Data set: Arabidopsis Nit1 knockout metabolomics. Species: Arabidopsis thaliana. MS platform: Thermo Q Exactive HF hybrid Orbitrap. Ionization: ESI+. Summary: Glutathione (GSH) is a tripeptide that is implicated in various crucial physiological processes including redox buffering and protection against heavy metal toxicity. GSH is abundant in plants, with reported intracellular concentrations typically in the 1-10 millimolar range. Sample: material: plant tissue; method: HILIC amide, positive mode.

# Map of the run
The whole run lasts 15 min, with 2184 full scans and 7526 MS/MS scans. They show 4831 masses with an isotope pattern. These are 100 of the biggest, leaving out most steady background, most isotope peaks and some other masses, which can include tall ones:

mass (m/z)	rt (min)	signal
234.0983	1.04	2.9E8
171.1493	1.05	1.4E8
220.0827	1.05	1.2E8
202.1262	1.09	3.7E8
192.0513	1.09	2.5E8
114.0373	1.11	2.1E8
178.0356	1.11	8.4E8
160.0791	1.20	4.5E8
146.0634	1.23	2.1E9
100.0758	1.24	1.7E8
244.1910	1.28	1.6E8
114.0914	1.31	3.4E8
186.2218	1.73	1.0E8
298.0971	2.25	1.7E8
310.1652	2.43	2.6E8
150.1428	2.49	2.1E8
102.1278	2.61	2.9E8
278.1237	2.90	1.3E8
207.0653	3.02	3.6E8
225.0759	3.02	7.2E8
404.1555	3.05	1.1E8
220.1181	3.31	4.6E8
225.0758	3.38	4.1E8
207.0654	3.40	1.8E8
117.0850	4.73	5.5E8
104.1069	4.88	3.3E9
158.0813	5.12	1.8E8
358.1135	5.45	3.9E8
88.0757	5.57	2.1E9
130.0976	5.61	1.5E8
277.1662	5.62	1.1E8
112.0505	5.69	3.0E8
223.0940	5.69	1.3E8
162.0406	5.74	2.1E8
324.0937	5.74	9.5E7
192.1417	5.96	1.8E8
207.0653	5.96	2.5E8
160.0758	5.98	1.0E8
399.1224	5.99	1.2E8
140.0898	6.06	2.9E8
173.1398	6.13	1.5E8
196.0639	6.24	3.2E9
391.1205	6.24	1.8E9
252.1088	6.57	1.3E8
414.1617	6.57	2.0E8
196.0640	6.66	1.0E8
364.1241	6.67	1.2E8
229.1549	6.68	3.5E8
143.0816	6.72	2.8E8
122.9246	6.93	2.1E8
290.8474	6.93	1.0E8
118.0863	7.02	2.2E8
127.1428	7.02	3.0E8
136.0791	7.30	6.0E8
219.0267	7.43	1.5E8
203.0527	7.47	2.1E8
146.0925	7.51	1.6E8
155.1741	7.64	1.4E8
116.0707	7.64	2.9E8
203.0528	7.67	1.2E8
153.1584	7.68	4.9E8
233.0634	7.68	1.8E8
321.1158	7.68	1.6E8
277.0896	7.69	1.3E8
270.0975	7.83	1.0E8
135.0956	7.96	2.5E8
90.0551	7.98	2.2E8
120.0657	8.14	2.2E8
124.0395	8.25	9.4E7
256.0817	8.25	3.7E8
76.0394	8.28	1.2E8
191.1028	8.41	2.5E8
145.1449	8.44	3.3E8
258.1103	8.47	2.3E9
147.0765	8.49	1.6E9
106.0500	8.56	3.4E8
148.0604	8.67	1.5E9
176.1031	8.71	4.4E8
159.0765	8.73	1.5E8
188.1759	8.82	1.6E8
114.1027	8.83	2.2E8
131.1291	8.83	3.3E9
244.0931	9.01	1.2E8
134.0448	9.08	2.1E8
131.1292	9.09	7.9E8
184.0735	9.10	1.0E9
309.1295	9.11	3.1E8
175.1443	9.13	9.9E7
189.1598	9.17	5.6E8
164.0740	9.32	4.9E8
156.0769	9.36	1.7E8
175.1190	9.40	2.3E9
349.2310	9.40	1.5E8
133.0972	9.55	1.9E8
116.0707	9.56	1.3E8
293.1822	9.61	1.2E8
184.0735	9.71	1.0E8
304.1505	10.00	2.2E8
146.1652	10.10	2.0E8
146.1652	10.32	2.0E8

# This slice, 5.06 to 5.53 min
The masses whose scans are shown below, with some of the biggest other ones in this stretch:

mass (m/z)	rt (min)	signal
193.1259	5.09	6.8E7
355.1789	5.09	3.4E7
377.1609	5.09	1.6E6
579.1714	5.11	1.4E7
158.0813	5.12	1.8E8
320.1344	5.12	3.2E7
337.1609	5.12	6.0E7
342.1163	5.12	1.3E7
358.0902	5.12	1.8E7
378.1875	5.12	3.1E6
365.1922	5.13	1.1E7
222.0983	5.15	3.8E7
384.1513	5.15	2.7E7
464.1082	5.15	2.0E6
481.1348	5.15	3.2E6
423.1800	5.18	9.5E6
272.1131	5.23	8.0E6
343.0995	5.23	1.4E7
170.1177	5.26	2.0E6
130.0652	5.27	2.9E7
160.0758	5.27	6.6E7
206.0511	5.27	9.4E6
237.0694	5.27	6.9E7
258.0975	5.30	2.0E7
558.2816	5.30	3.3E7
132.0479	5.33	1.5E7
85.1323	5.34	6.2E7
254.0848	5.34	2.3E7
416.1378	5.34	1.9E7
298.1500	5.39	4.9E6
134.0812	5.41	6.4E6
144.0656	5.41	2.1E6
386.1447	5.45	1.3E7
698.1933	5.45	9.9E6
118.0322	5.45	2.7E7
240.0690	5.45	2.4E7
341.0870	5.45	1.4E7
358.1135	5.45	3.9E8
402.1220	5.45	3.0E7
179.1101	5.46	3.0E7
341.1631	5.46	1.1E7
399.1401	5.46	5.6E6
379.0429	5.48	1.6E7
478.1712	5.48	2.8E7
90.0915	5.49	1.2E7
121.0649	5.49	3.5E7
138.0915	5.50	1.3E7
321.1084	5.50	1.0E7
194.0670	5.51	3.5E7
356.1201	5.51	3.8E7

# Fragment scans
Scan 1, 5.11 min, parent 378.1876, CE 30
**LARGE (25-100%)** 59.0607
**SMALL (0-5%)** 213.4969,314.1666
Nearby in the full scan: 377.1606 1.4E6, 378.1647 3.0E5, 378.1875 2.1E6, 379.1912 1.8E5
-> Ion formula C15H28N3O8+; adduct and structure open. This ion alone may not settle the call. Confidence 0.91.
Fragment ions:
  59.0607 = C2H7N2+

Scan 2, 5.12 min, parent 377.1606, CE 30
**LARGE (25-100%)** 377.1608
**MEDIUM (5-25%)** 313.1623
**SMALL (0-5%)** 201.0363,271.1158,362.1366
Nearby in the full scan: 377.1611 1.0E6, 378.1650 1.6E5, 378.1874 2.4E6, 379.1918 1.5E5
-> C15H30NaO7S+; most likely C15H30O7S as [M+Na]+. No structure assigned. This ion alone may not settle the call. Confidence 0.75.
Fragment ions:
  377.1608 = C15H30NaO7S+ precursor
  313.1623 = C14H26NaO6+ loss of CH4OS

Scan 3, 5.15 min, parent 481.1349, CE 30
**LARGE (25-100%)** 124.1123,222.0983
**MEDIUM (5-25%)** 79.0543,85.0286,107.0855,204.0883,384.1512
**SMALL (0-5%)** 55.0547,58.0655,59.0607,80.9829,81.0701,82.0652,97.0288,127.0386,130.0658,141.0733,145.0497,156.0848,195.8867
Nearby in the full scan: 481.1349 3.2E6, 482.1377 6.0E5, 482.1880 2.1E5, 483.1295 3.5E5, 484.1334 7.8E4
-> Tentatively 7-methylthioheptyl glucosinolate, CSCCCCCCCC(=NOS(=O)(=O)O)SC1OC(CO)C(O)C(O)C1O or a related isomer (C15H29NO9S3, [M+NH4]+). Confidence 0.63.
Chance of each structure for C15H29NO9S3 [M+NH4]+:
  7-methylthioheptyl glucosinolate, CSCCCCCCCC(=NOS(=O)(=O)O)SC1OC(CO)C(O)C(O)C1O, p=37%
  not listed, p=63%
Fragment ions:
  384.1512 = C15H30NO6S2+ loss of H3NO3S
  204.0883 = C9H18NS2+
  145.0497 = C6H9O4+
  124.1123 = C8H14N+
  107.0855 = C8H11+
  85.0286 = C4H5O2+
  82.0652 = C5H8N+
  79.0543 = C6H7+

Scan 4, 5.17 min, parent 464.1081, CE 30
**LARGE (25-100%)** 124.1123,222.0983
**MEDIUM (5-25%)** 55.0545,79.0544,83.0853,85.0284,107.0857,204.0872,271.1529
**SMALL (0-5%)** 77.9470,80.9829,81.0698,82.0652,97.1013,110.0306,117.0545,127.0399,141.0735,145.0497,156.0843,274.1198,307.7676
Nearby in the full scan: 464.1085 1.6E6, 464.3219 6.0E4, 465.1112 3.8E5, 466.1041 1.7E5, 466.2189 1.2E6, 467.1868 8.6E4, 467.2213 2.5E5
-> Appears at about the same time as scan 3, and together they fit one molecule, C15H29NO9S3, as [M+NH4]+ there and [M+H]+ here. That would make the ion C15H30NO9S3+.
Fragment ions:
  156.0843 = C8H14NS+
  124.1123 = C8H14N+
  117.0545 = C5H9O3+
  107.0857 = C8H11+
  85.0284 = C4H5O2+
  83.0853 = C6H11+
  79.0544 = C6H7+
  55.0545 = C4H7+

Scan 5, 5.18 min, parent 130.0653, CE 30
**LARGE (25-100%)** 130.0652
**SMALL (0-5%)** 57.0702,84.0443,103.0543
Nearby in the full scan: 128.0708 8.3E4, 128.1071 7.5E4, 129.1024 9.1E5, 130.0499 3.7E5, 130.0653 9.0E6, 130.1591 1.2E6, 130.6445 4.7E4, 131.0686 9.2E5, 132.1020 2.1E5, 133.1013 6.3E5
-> Ion formula C9H8N+; adduct and structure open. Possibly formed in the source. Confidence 0.99.
Fragment ions:
  130.0652 = C9H8N+ precursor
  103.0543 = C8H7+ loss of HCN

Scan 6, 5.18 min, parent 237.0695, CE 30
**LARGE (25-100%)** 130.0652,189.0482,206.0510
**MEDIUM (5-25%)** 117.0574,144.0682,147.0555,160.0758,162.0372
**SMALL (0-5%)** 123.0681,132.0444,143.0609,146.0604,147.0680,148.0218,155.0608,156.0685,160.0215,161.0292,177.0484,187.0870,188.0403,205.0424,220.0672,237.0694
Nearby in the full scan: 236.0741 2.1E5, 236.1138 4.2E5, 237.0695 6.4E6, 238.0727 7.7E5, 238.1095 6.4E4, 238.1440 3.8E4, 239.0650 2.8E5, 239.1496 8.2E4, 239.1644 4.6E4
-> Ion formula C11H13N2O2S+; adduct and structure open. Confidence 0.99. Class: Indoles and derivatives.
Fragment ions:
  237.0694 = C11H13N2O2S+ precursor
  206.0510 = C10H10N2OS+•
  189.0482 = C10H9N2S+ loss of CH4O2
  162.0372 = C9H8NS+ loss of C2H5NO2
  160.0758 = C10H10NO+ loss of CH3NOS
  147.0555 = C8H7N2O+ loss of C3H6OS
  130.0652 = C9H8N+
  117.0574 = C8H7N+•

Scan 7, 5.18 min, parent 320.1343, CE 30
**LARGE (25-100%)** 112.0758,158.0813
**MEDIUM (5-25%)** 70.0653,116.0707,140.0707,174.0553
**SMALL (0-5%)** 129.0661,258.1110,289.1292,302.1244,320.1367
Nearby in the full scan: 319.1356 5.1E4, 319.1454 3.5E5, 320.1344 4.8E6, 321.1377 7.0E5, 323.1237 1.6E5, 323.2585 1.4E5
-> C13H22NO8+; most likely C13H21NO8 as [M+H]+. No structure assigned. Confidence 1.00. Class: Carboxylic acids and derivatives.
Chance of each structure for C13H21NO8 [M+H]+:
  CC(=O)N1CCCC1C(=O)OC1OC(CO)C(O)C(O)C1O (in silico), p=16%
  not listed, p=84%
Fragment ions:
  320.1367 = C13H22NO8+ precursor
  174.0553 = C10H8NO2+
  158.0813 = C7H12NO3+
  140.0707 = C7H10NO2+
  116.0707 = C5H10NO2+
  112.0758 = C6H10NO+
  70.0653 = C4H8N+

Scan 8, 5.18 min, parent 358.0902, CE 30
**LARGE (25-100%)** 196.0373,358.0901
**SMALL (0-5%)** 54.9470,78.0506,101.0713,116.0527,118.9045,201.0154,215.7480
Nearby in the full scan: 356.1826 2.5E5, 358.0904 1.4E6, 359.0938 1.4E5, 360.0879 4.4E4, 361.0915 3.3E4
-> Comes out with scan 7, and together they fit one molecule, C13H21NO8, as [M+H]+ there and [M+K]+ here. So this ion is probably C13H21KNO8+.
Fragment ions:
  358.0901 = C13H21KNO8+ precursor
  196.0373 = C7H11KNO3+

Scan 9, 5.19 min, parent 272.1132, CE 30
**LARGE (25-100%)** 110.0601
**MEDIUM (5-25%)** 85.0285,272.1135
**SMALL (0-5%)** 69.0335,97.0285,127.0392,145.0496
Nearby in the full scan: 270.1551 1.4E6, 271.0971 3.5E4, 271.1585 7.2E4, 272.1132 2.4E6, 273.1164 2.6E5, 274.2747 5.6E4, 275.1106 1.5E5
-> C12H18NO6+; most likely C12H17NO6 as [M+H]+. No structure assigned. Confidence 0.89.
Chance of each structure for C12H17NO6 [M+H]+:
  P-aminophenyl-alpha-galactopyranoside, Nc1ccc(OC2OC(CO)C(O)C(O)C2O)cc1, p=13%
  not listed, p=87%
Fragment ions:
  272.1135 = C12H18NO6+ precursor
  110.0601 = C6H8NO+
  85.0285 = C4H5O2+

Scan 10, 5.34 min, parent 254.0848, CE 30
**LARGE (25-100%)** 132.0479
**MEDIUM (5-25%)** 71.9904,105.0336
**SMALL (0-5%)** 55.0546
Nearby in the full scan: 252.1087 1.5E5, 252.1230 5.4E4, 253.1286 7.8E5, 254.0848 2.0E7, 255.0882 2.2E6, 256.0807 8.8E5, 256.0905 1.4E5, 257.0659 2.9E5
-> C12H16NO3S+; most likely C12H15NO3S as [M+H]+. No structure assigned. Confidence 0.87.
Fragment ions:
  132.0479 = C5H10NOS+
  105.0336 = C7H5O+
  71.9904 = C2H2NS+

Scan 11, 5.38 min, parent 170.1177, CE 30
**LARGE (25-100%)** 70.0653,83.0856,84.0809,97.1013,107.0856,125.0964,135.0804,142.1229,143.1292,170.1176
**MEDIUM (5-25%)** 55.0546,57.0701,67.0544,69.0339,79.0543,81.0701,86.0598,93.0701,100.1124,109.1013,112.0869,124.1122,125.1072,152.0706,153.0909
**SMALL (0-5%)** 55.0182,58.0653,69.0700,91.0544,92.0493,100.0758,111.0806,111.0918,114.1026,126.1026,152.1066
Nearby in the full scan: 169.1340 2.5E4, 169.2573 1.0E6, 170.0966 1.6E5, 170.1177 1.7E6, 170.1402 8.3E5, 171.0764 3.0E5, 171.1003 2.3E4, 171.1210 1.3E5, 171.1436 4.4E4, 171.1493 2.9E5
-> Ion formula C9H16NO2+; adduct and structure open. Confidence 1.00.
Fragment ions:
  170.1176 = C9H16NO2+ precursor
  153.0909 = C9H13O2+ loss of NH3
  152.1066 = C9H14NO+ loss of H2O
  142.1229 = C8H16NO+ loss of CO
  135.0804 = C9H11O+ loss of H2O + NH3
  125.0964 = C8H13O+ loss of CH3NO
  124.1122 = C8H14N+ loss of CH2O2
  109.1013 = C8H13+ loss of CH3NO2
  107.0856 = C8H11+ loss of CH5NO2
  100.1124 = C6H14N+ loss of C3H2O2
  100.0758 = C5H10NO+ loss of C4H6O
  97.1013 = C7H13+ loss of C2H3NO2
  93.0701 = C7H9+ loss of C2H7NO2
  86.0598 = C4H8NO+ loss of C5H8O
  84.0809 = C5H10N+ loss of C4H6O2
  83.0856 = C6H11+ loss of C3H5NO2
  81.0701 = C6H9+ loss of C3H7NO2
  79.0543 = C6H7+ loss of C3H9NO2
  70.0653 = C4H8N+
  69.0339 = C4H5O+
  67.0544 = C5H7+
  57.0701 = C4H9+
  55.0546 = C4H7+

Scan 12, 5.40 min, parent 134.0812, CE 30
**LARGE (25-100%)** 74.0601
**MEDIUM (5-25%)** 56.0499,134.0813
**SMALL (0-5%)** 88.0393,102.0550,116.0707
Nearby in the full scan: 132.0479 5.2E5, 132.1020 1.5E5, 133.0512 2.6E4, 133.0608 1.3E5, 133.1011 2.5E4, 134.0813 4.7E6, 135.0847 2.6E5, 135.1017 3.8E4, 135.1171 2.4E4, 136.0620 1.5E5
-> Ion formula C5H12NO3+; adduct and structure open. Confidence 1.00. Class: Carboxylic acids and derivatives.
Fragment ions:
  134.0813 = C5H12NO3+ precursor
  74.0601 = C3H8NO+ loss of C2H4O2
  56.0499 = C3H6N+ loss of C2H6O3

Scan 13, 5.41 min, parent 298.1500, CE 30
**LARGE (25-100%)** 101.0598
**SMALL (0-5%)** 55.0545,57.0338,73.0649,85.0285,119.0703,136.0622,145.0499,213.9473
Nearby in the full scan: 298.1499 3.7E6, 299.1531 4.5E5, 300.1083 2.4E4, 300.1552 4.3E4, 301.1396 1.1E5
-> Ion formula C11H24NO8+; adduct and structure open. Confidence 1.00.
Fragment ions:
  101.0598 = C5H9O2+

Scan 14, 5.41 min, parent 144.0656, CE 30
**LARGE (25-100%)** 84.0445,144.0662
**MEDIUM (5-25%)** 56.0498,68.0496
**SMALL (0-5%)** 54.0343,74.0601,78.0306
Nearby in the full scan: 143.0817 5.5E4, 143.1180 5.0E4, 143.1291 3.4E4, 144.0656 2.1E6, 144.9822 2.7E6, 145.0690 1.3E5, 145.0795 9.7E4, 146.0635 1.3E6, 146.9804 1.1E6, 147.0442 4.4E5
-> Ion formula C6H10NO3+; adduct and structure open. Confidence 0.99.
Fragment ions:
  144.0662 = C6H10NO3+ precursor
  84.0445 = C4H6NO+ loss of C2H4O2
  68.0496 = C4H6N+ loss of C2H4O3
  56.0498 = C3H6N+ loss of C3H4O3

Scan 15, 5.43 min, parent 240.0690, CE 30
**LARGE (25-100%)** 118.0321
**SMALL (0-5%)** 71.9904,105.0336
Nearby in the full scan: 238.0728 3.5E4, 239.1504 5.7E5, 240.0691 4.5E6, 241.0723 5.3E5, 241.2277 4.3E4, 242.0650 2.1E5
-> C11H14NO3S+; most likely C11H13NO3S as [M+H]+. No structure assigned. Confidence 0.93.
Fragment ions:
  118.0321 = C4H8NOS+
  71.9904 = C2H2NS+

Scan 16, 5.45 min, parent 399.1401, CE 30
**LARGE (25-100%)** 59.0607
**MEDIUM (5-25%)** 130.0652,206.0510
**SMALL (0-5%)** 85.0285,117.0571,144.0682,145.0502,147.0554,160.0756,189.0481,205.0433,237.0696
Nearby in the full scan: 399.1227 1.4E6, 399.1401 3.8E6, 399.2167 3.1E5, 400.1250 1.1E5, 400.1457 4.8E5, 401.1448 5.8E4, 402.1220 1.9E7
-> Ion formula C17H23N2O9+; adduct and structure open. This ion alone may not settle the call. Confidence 0.94.
Fragment ions:
  130.0652 = C9H8N+
  59.0607 = C2H7N2+

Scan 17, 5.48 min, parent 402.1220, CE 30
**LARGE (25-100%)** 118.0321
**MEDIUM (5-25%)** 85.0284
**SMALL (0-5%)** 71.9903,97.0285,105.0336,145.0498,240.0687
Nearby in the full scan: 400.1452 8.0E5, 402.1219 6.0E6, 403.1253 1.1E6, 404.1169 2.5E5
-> Ion formula C17H24NO8S+; adduct and structure open. Confidence 0.98.
Fragment ions:
  118.0321 = C4H8NOS+
  85.0284 = C4H5O2+

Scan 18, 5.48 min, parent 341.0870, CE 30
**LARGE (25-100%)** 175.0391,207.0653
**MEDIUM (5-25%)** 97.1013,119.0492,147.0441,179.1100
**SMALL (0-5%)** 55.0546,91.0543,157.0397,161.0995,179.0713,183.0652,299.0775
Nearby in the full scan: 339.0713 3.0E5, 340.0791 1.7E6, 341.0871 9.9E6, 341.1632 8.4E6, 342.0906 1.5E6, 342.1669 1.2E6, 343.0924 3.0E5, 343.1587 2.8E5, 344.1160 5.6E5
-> [M+H]+ of C15H16O9. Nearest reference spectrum Sinapoyl malate, COc1cc(C=CC(=O)OC(CC(=O)O)C(=O)O)cc(OC)c1O; the fit is partial, so an isomer is as likely.
Fragment ions:
  207.0653 = C11H11O4+
  179.0713 = C10H11O3+
  175.0391 = C10H7O3+
  147.0441 = C9H7O2+
  119.0492 = C8H7O+
  91.0543 = C7H7+

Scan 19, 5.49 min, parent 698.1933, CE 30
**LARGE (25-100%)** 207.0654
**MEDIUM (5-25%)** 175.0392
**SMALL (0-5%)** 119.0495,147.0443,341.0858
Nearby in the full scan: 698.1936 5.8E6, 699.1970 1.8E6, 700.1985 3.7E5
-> Appears at about the same time as scan 18, and the two masses fit one molecule, C15H16O9, as [M+H]+ there and [2M+NH4]+ here. That would make the ion C30H36NO18+.
Fragment ions:
  207.0654 = C11H11O4+
  175.0392 = C10H7O3+

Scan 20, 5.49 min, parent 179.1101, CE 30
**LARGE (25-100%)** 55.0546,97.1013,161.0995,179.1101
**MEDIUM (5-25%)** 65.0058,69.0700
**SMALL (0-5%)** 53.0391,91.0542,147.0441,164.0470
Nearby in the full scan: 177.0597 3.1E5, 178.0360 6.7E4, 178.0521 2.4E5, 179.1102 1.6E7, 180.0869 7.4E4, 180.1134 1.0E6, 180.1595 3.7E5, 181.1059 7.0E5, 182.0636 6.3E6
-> Ion formula C8H19O2S+; adduct and structure open. Confidence 0.97.
Fragment ions:
  179.1101 = C8H19O2S+ precursor
  161.0995 = C8H17OS+ loss of H2O
  97.1013 = C7H13+
  69.0700 = C5H9+
  65.0058 = CH5OS+
  55.0546 = C4H7+

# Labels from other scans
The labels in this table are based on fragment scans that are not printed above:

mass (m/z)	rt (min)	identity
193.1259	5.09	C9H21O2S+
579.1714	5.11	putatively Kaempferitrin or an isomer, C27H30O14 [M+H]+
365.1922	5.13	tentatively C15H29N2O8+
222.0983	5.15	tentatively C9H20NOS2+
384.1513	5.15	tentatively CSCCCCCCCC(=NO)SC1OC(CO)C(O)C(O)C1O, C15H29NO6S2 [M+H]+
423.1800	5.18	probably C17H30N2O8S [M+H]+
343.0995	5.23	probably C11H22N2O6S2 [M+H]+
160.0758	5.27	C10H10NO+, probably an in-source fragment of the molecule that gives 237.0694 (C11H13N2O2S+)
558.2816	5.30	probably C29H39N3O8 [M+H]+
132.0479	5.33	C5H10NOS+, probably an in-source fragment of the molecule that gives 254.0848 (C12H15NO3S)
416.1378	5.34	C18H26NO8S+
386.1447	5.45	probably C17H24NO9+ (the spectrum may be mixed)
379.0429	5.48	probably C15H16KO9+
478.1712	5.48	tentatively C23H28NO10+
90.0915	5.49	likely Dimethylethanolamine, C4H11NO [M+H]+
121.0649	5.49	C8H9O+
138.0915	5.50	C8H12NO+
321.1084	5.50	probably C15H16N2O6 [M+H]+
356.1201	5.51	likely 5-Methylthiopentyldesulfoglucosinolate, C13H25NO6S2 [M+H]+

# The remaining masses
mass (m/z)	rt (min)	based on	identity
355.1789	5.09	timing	probably [M+H]+ of the molecule that gives 377.1609 (C15H30O7S)
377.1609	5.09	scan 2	probably C15H30O7S [M+Na]+
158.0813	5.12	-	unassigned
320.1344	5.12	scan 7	probably C13H21NO8 [M+H]+
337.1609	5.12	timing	probably [M+NH4]+ of the molecule that gives 320.1344 (C13H21NO8)
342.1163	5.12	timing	probably [M+Na]+ of the molecule that gives 320.1344 (C13H21NO8)
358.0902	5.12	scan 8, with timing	probably [M+K]+ of the molecule that gives 320.1344 (C13H21NO8)
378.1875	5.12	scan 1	probably C15H28N3O8+
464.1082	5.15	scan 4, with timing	probably [M+H]+ of the molecule that gives 481.1348 (tentatively 7-methylthioheptyl glucosinolate or an isomer)
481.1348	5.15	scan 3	tentatively 7-methylthioheptyl glucosinolate or an isomer, C15H29NO9S3 [M+NH4]+
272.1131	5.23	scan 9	probably C12H17NO6 [M+H]+
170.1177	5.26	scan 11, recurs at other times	C9H16NO2+ (perhaps background, or a peak's tail)
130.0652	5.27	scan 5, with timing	C9H8N+, probably an in-source fragment of the molecule that gives 237.0694 (C11H13N2O2S+)
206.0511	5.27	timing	probably an in-source fragment of the molecule that gives 237.0694 (C11H13N2O2S+)
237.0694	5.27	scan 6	C11H13N2O2S+
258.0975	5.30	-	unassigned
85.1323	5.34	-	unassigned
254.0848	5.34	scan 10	probably C12H15NO3S [M+H]+
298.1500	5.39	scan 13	C11H24NO8+
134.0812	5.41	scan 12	C5H12NO3+
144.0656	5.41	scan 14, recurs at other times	C6H10NO3+ (perhaps background, or a peak's tail)
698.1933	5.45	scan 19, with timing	probably [2M+NH4]+ of the molecule that gives 341.0870 (tentatively Sinapoyl malate or an isomer)
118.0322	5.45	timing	probably an in-source fragment of the molecule that gives 240.0690 (C11H13NO3S)
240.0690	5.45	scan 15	probably C11H13NO3S [M+H]+
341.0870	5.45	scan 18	tentatively Sinapoyl malate or an isomer, C15H16O9 [M+H]+
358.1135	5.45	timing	probably [M+NH4]+ of the molecule that gives 341.0870 (tentatively Sinapoyl malate or an isomer)
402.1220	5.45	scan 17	C17H24NO8S+
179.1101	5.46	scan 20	C8H19O2S+
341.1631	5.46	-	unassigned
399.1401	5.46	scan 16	probably C17H23N2O9+
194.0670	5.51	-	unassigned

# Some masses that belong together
- At 5.09 min, 2 masses probably come from one molecule, C15H30O7S: 377.1609 [M+Na]+ and 355.1789 [M+H]+.
- At 5.12 min, 4 masses probably come from one molecule, C13H21NO8: 320.1344 [M+H]+, 342.1163 [M+Na]+, 337.1609 [M+NH4]+ and 358.0902 [M+K]+.
- At 5.15 min, 2 masses probably come from one molecule, tentatively 7-methylthioheptyl glucosinolate or an isomer (C15H29NO9S3): 481.1348 [M+NH4]+ and 464.1082 [M+H]+.
- At 5.34 min, 2 masses probably come from one molecule, C12H15NO3S: 254.0848 [M+H]+ and 132.0479 fragment.
- At 5.45 min, 3 masses probably come from one molecule, tentatively Sinapoyl malate or an isomer (C15H16O9): 341.0870 [M+H]+, 358.1135 [M+NH4]+ and 698.1933 [2M+NH4]+.
- At 5.45 min, 2 masses probably come from one molecule, C11H13NO3S: 240.0690 [M+H]+ and 118.0322 fragment.